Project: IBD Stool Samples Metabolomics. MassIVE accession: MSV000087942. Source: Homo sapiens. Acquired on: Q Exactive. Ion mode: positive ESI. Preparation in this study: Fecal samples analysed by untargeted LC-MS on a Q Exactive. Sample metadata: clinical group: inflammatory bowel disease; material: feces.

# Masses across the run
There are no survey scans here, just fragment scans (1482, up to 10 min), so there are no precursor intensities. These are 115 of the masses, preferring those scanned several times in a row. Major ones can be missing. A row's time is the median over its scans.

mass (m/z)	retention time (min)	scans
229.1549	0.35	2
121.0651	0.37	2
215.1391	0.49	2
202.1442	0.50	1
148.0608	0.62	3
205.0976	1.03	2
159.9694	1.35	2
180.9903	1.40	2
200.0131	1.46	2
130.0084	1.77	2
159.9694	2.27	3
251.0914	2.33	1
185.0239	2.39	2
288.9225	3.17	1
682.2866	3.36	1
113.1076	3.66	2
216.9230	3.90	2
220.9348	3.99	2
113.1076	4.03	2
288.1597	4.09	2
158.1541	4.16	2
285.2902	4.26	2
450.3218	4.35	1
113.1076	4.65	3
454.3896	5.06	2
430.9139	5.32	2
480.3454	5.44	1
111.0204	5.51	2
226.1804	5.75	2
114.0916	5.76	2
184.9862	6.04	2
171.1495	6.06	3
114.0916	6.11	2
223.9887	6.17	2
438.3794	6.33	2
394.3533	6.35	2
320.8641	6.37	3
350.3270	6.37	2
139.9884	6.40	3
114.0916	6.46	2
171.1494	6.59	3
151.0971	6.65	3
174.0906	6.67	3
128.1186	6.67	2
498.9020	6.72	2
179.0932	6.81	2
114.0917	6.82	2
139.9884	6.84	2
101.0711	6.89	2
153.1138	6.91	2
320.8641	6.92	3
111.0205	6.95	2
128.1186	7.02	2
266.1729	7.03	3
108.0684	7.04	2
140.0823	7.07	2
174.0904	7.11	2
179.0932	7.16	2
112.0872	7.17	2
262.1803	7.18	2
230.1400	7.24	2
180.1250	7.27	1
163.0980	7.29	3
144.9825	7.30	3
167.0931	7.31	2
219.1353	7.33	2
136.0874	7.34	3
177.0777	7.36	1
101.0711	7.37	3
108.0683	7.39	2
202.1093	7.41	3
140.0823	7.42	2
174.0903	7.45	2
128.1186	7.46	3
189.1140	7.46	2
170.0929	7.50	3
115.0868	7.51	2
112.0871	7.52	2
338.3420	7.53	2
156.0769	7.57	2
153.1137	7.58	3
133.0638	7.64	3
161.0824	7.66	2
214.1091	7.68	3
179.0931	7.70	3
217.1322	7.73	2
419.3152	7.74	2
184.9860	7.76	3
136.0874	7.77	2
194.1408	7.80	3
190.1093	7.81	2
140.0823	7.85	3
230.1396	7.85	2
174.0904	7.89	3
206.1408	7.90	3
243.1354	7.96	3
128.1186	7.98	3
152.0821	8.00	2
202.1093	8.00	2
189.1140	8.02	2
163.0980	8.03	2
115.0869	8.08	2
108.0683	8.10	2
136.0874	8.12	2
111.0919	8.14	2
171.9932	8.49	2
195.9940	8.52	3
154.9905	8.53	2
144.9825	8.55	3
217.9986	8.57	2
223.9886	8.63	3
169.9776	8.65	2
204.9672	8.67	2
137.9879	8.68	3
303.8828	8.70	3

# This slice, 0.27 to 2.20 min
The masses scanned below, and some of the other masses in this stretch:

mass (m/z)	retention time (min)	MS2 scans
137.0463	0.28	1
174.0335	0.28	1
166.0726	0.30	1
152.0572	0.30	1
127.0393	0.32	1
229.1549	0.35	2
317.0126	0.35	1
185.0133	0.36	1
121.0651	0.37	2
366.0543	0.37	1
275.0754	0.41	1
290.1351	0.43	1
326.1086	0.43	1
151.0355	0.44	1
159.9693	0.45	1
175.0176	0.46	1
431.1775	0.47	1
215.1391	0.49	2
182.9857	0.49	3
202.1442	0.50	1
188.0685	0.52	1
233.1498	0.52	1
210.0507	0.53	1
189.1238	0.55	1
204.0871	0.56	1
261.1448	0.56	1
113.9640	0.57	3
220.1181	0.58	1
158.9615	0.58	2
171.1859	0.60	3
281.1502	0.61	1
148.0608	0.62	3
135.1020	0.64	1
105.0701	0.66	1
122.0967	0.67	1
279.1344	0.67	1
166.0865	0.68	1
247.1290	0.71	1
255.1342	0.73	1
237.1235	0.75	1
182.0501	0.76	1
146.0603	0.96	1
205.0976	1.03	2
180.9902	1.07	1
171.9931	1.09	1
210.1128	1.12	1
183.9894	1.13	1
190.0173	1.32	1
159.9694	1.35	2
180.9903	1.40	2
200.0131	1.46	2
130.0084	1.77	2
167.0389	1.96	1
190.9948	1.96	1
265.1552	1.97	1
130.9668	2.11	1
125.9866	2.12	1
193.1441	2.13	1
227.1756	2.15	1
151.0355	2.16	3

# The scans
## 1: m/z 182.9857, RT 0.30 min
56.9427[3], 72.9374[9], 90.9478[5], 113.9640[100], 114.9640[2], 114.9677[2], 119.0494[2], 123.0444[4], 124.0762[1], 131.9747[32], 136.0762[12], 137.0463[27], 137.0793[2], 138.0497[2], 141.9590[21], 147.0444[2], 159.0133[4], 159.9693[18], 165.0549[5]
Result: Likely inorganic or metal-containing ion.

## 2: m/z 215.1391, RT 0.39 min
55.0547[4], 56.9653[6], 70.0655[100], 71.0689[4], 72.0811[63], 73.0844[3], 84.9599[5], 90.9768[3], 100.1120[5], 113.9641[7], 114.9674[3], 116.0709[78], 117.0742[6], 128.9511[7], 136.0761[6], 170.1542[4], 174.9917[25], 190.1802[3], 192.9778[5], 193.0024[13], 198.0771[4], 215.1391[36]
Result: [M+H]+ of C10H18N2O3; probably Valylproline, CC(C)C(N)C(=O)N1CCCC1C(=O)O or a near isomer. This scan alone may not settle the call.
Peaks:
- 215.1391 C10H19N2O3+ precursor
- 136.0761 C8H10NO+
- 116.0709 C5H10NO2+ (loss of C5H9NO)
- 100.1120 C6H14N+
- 72.0811 C4H10N+
- 70.0655 C4H8N+

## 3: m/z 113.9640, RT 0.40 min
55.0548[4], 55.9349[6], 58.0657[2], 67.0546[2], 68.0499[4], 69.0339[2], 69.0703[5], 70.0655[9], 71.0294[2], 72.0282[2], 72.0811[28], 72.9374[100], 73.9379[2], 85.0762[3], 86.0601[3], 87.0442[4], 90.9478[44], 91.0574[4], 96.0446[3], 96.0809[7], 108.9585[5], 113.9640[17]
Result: Likely iron adduct ion: FeC2H4NO+.

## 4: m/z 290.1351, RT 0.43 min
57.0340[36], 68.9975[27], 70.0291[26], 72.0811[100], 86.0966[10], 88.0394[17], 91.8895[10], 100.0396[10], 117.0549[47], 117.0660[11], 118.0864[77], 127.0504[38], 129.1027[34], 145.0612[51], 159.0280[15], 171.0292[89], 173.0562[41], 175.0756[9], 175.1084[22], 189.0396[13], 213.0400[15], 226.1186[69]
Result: [M+H]+ of C11H19N3O6; a weak lead is Asp-Gly-Val, CC(C)C(NC(=O)CNC(=O)C(N)CC(=O)O)C(=O)O or something close to it.
Peaks:
- 226.1186 C10H16N3O3+ (loss of CH2O2 + H2O)
- 189.0396 C7H9O6+
- 175.1084 C7H15N2O3+
- 173.0562 C6H9N2O4+
- 171.0292 C7H7O5+
- 159.0280 C4H5N3O4+•
- 145.0612 C5H9N2O3+
- 129.1027 C6H13N2O+
- 127.0504 C5H7N2O2+
- 118.0864 C5H12NO2+
- 117.0660 C4H9N2O2+
- 117.0549 C5H9O3+
- 100.0396 C4H6NO2+
- 88.0394 C3H6NO2+
- 86.0966 C5H12N+
- 72.0811 C4H10N+
- 70.0291 C3H4NO+
- 68.9975 C3HO2+
- 57.0340 C3H5O+

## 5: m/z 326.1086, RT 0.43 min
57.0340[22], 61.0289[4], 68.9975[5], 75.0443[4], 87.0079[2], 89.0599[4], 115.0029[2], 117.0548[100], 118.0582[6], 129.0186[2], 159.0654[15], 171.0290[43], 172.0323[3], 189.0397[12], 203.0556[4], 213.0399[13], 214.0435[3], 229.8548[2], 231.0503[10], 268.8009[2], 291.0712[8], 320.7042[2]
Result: C11H20NO10+; most likely C11H16O10 as [M+NH4]+. No structure assigned.
Peaks:
- 291.0712 C11H15O9+ (loss of H2O + NH3)
- 231.0503 C9H11O7+
- 213.0399 C9H9O6+
- 189.0397 C7H9O6+
- 171.0290 C7H7O5+
- 159.0654 C7H11O4+
- 117.0548 C5H9O3+
- 68.9975 C3HO2+
- 57.0340 C3H5O+

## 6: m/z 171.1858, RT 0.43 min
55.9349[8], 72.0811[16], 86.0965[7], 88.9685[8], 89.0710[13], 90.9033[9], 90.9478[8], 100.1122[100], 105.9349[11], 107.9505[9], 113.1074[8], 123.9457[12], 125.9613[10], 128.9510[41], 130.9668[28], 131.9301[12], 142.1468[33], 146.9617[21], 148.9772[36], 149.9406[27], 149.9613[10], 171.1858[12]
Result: C10H23N2+; most likely C10H22N2 as [M+H]+. No structure assigned. Some main peaks are unassigned, so the spectrum may be mixed.

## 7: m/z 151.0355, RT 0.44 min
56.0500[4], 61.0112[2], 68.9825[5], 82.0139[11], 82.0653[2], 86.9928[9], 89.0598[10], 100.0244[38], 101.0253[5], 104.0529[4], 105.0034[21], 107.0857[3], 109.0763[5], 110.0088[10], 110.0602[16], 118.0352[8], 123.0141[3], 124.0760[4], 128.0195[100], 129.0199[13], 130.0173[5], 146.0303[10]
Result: Likely magnesium adduct ion: MgC5H7N2O2+.

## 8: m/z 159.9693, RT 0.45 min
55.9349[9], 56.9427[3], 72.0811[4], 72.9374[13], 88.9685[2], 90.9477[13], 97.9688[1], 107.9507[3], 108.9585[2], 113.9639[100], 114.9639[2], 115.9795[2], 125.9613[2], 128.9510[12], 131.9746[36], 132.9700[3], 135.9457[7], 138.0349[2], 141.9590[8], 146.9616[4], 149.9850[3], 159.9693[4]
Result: Likely inorganic or metal-containing ion.

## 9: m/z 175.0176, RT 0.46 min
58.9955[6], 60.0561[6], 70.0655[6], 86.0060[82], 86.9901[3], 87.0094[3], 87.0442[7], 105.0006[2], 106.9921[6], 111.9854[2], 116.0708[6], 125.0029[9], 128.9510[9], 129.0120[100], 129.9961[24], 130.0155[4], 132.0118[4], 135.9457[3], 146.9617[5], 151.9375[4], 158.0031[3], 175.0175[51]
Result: Ion formula probably C5H7N2O3S+.
Peaks:
- 175.0175 C5H7N2O3S+ precursor
- 132.0118 C4H6NO2S+ (loss of HNCO)
- 129.9961 C4H4NO2S+ (loss of CH3NO)
- 129.0120 C4H5N2OS+ (loss of CH2O2)
- 87.0442 C4H7O2+ (loss of CN2OS)
- 86.0060 C3H4NS+ (loss of C2H3NO3)
- 58.9955 C2H3S+

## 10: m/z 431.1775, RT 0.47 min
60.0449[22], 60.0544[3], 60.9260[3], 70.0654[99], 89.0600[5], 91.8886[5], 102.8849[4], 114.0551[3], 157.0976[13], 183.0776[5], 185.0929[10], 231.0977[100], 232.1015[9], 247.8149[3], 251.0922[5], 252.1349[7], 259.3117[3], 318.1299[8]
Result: By mass alone: 157.0976 C7H13N2O2+, 70.0654 C4H8N+, 60.0449 C2H6NO+. Often a marker: 70.0654 (proline immonium); isomers are possible. Ranked ion formulas (unconfirmed): C17H27N4O9+ 0.34. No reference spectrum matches.

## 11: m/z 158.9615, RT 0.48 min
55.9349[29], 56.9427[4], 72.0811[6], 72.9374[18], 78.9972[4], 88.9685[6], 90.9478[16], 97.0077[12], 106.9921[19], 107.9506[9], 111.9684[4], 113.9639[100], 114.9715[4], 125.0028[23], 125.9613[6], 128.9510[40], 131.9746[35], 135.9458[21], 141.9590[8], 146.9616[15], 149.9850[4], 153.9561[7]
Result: Likely salt cluster ion.

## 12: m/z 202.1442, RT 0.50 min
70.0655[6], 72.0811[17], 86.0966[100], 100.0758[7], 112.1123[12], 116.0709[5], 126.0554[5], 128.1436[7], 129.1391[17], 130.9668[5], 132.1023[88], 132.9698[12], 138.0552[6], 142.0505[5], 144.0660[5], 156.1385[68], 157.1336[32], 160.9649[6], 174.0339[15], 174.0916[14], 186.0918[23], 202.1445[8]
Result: C10H20NO3+; most likely C10H19NO3 as [M+H]+. No structure assigned.
Peaks:
- 202.1445 C10H20NO3+ precursor
- 156.1385 C9H18NO+ (loss of CH2O2)
- 144.0660 C6H10NO3+ (loss of C4H10)
- 132.1023 C6H14NO2+ (loss of C4H6O)
- 128.1436 C8H18N+ (loss of C2H2O3)
- 116.0709 C5H10NO2+ (loss of C5H10O)
- 112.1123 C7H14N+ (loss of C3H6O3)
- 100.0758 C5H10NO+
- 86.0966 C5H12N+
- 72.0811 C4H10N+
- 70.0655 C4H8N+
Chance of each structure for C10H19NO3 [M+H]+:
- 0.21 3-methyl-2-(2-methylpropanoylamino)pentanoic acid, CCC(C)C(NC(=O)C(C)C)C(=O)O
- 0.05 C4:0 N-Acyl Leucine, CCCC(=O)NC(CC(C)C)C(=O)O
- 0.05 N-butyryl-isoleucine, CCCC(=O)NC(C(=O)O)C(C)CC
- 0.03 4-methyl-2-(2-methylpropanoylamino)pentanoic acid, CC(C)CC(NC(=O)C(C)C)C(=O)O (in silico)
- 0.66 not listed

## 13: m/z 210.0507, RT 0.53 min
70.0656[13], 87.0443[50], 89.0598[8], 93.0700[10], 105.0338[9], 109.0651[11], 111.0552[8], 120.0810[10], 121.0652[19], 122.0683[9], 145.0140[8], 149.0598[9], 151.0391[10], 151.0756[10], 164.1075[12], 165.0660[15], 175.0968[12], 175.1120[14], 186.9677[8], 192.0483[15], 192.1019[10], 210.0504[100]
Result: By mass alone: 145.0140 C5H5O5+, 111.0552 C5H7N2O+, 89.0598 C4H9O2+, 87.0443 C4H7O2+. Often a marker: 89.0598 (polyethylene glycol unit); isomers are possible. Formula: undetermined. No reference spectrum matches.

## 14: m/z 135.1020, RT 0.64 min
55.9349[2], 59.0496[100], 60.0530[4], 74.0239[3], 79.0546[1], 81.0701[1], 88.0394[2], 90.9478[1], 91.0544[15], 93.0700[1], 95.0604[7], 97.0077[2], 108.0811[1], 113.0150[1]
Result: C6H15O3+; most likely C6H14O3 as [M+H]+. No structure assigned. Class: Organooxygen compounds.
Peaks:
- 59.0496 C3H7O+ (loss of C3H8O2)

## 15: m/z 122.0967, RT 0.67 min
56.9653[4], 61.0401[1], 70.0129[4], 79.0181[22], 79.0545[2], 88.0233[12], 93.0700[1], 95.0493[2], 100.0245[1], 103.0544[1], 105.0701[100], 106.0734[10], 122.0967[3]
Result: The ion is C8H12N+. Class: Benzene and substituted derivatives.
Peaks:
- 122.0967 C8H12N+ precursor
- 105.0701 C8H9+ (loss of NH3)

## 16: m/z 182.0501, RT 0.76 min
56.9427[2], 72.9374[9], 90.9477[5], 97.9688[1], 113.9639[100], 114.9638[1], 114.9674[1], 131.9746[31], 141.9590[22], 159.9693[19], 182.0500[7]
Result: Likely iron adduct ion: FeC7H14N2+.

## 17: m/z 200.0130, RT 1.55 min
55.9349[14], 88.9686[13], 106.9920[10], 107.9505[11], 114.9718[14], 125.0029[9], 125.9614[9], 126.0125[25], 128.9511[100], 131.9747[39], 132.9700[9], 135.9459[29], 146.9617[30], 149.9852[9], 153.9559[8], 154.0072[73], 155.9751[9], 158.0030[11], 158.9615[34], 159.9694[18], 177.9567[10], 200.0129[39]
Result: Likely inorganic or metal-containing ion.

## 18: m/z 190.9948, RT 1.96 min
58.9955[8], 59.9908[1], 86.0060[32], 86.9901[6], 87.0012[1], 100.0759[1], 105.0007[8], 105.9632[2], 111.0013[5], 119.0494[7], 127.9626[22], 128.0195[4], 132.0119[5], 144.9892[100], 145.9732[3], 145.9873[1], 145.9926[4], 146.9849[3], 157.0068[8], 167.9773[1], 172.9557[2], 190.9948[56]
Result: C5H7N2O2S2+ fits the precursor's mass; [M+H]+ of C5H6N2O2S2. Structure not assigned.
Peaks:
- 190.9948 C5H7N2O2S2+ precursor
- 157.0068 C5H5N2O2S+ (loss of H2S)
- 144.9892 C4H5N2S2+ (loss of CH2O2)
- 132.0119 C4H6NO2S+ (loss of CHNS)
- 127.9626 C4H2NS2+ (loss of CH5NO2)
- 111.0013 C4H3N2S+ (loss of CH4O2S)
- 105.0007 C3H5O2S+ (loss of C2H2N2S)
- 86.9901 C3H3OS+
- 86.0060 C3H4NS+
- 58.9955 C2H3S+

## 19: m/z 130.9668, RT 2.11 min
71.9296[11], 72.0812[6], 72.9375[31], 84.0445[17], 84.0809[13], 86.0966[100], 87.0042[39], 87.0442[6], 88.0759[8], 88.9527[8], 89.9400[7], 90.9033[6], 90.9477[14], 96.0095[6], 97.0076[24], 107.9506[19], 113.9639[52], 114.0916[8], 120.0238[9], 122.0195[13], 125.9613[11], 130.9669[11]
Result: Likely iron adduct ion: FeC2H5NO2+.

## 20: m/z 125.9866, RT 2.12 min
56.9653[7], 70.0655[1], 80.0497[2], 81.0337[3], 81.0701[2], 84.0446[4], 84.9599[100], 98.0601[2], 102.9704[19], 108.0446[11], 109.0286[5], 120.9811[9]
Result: Likely calcium adduct ion: CaC3H4NO2+.

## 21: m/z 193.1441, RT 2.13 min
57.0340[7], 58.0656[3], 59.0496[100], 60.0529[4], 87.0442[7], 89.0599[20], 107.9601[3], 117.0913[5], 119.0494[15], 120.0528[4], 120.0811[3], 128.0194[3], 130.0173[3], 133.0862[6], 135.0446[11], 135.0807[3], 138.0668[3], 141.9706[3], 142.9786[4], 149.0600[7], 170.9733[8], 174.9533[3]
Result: Ion formula probably C9H21O4+.
Peaks:
- 133.0862 C6H13O3+ (loss of C3H8O)
- 117.0913 C6H13O2+ (loss of C3H8O2)
- 89.0599 C4H9O2+
- 87.0442 C4H7O2+
- 59.0496 C3H7O+
- 57.0340 C3H5O+
Chance of each structure for C9H20O4 [M+H]+:
- 0.16 2-[2-(2-hydroxypropoxy)propoxy]propan-1-ol, CC(O)COC(C)COC(C)CO
- 0.11 3-[3-(3-hydroxypropoxy)propoxy]propan-1-ol, OCCCOCCCOCCCO
- 0.73 not listed

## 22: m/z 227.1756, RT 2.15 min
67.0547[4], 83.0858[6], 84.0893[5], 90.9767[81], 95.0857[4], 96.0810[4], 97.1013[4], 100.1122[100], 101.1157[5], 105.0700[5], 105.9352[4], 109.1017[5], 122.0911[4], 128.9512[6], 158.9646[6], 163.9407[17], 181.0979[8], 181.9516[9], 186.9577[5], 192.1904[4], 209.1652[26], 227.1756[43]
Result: Ion formula probably C12H23N2O2+.
Peaks:
- 227.1756 C12H23N2O2+ precursor
- 209.1652 C12H21N2O+ (loss of H2O)
- 109.1017 C8H13+
- 105.0700 C8H9+
- 100.1122 C6H14N+
- 97.1013 C7H13+
- 95.0857 C7H11+
- 83.0858 C6H11+
- 67.0547 C5H7+
Chance of each structure for C12H22N2O2 [M+H]+:
- 0.24 1,8-diazacyclotetradecane-2,7-dione, O=C1CCCCC(=O)NCCCCCCN1
- 0.76 not listed

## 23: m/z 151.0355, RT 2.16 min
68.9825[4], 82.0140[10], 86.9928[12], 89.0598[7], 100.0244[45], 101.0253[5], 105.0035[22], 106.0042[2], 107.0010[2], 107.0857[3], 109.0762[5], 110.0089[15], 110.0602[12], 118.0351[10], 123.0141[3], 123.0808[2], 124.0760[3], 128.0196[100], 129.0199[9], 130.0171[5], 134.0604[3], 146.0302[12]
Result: Likely magnesium adduct ion: MgC5H7N2O2+.

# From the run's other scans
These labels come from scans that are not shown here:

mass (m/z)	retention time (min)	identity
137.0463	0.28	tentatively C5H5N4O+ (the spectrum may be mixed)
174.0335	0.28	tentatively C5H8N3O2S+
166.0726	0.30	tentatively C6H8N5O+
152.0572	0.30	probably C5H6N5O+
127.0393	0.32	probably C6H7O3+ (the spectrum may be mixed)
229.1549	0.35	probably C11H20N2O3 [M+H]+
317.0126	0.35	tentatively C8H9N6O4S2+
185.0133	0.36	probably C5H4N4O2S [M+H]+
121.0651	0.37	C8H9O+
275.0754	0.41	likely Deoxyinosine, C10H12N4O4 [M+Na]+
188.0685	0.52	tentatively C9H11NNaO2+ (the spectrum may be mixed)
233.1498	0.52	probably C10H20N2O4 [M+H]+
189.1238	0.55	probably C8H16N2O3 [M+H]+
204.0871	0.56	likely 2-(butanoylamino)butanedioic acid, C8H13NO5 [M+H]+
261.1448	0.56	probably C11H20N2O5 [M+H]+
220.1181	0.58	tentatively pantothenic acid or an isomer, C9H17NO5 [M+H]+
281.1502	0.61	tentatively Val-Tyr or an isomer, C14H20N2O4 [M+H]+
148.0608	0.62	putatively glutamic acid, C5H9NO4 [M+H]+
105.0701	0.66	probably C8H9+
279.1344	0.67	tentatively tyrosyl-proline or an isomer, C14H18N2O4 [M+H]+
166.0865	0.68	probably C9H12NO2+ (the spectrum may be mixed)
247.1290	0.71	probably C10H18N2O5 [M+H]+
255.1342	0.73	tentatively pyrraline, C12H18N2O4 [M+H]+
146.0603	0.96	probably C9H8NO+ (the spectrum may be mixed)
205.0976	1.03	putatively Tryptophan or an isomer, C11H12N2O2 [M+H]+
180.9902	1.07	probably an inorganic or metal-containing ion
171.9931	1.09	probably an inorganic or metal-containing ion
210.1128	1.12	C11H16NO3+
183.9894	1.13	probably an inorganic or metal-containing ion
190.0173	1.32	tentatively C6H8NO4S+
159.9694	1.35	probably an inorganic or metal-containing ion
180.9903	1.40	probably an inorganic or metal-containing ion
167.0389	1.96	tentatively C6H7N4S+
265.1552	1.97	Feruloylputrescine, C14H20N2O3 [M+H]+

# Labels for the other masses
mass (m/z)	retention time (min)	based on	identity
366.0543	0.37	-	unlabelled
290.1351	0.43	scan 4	tentatively Asp-Gly-Val or an isomer, C11H19N3O6 [M+H]+
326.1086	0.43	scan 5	probably C11H16O10 [M+NH4]+
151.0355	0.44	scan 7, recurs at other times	probably a magnesium adduct ion (perhaps background, or a peak's tail)
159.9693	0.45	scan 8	probably an inorganic or metal-containing ion
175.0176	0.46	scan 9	tentatively C5H7N2O3S+
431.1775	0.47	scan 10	unlabelled
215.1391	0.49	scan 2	likely Valylproline or an isomer, C10H18N2O3 [M+H]+
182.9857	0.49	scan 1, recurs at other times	probably an inorganic or metal-containing ion (perhaps background, or a peak's tail)
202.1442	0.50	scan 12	probably C10H19NO3 [M+H]+
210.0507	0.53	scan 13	unlabelled
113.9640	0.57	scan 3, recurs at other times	probably an iron adduct ion (perhaps background, or a peak's tail)
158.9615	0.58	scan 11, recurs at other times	probably a salt cluster ion (perhaps background, or a peak's tail)
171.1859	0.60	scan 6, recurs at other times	probably C10H22N2 [M+H]+ (the spectrum may be mixed) (perhaps background, or a peak's tail)
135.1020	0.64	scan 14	probably C6H14O3 [M+H]+
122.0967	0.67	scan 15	C8H12N+
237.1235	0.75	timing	probably [M+H-H2O]+ of the molecule that gives 255.1342 (tentatively pyrraline)
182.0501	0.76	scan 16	probably an iron adduct ion
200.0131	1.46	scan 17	probably an inorganic or metal-containing ion
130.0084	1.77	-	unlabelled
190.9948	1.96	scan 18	probably C5H6N2O2S2 [M+H]+
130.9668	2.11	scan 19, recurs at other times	probably an iron adduct ion (perhaps background, or a peak's tail)
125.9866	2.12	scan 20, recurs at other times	probably a calcium adduct ion (perhaps background, or a peak's tail)
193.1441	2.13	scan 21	tentatively C9H21O4+
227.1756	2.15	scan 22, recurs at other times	tentatively C12H23N2O2+ (perhaps background, or a peak's tail)
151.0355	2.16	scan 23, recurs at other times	probably a magnesium adduct ion (perhaps background, or a peak's tail)

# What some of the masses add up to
- At 0.73 min, 2 masses probably come from one molecule, tentatively pyrraline (C12H18N2O4): 255.1342 [M+H]+ and 237.1235 [M+H-H2O]+.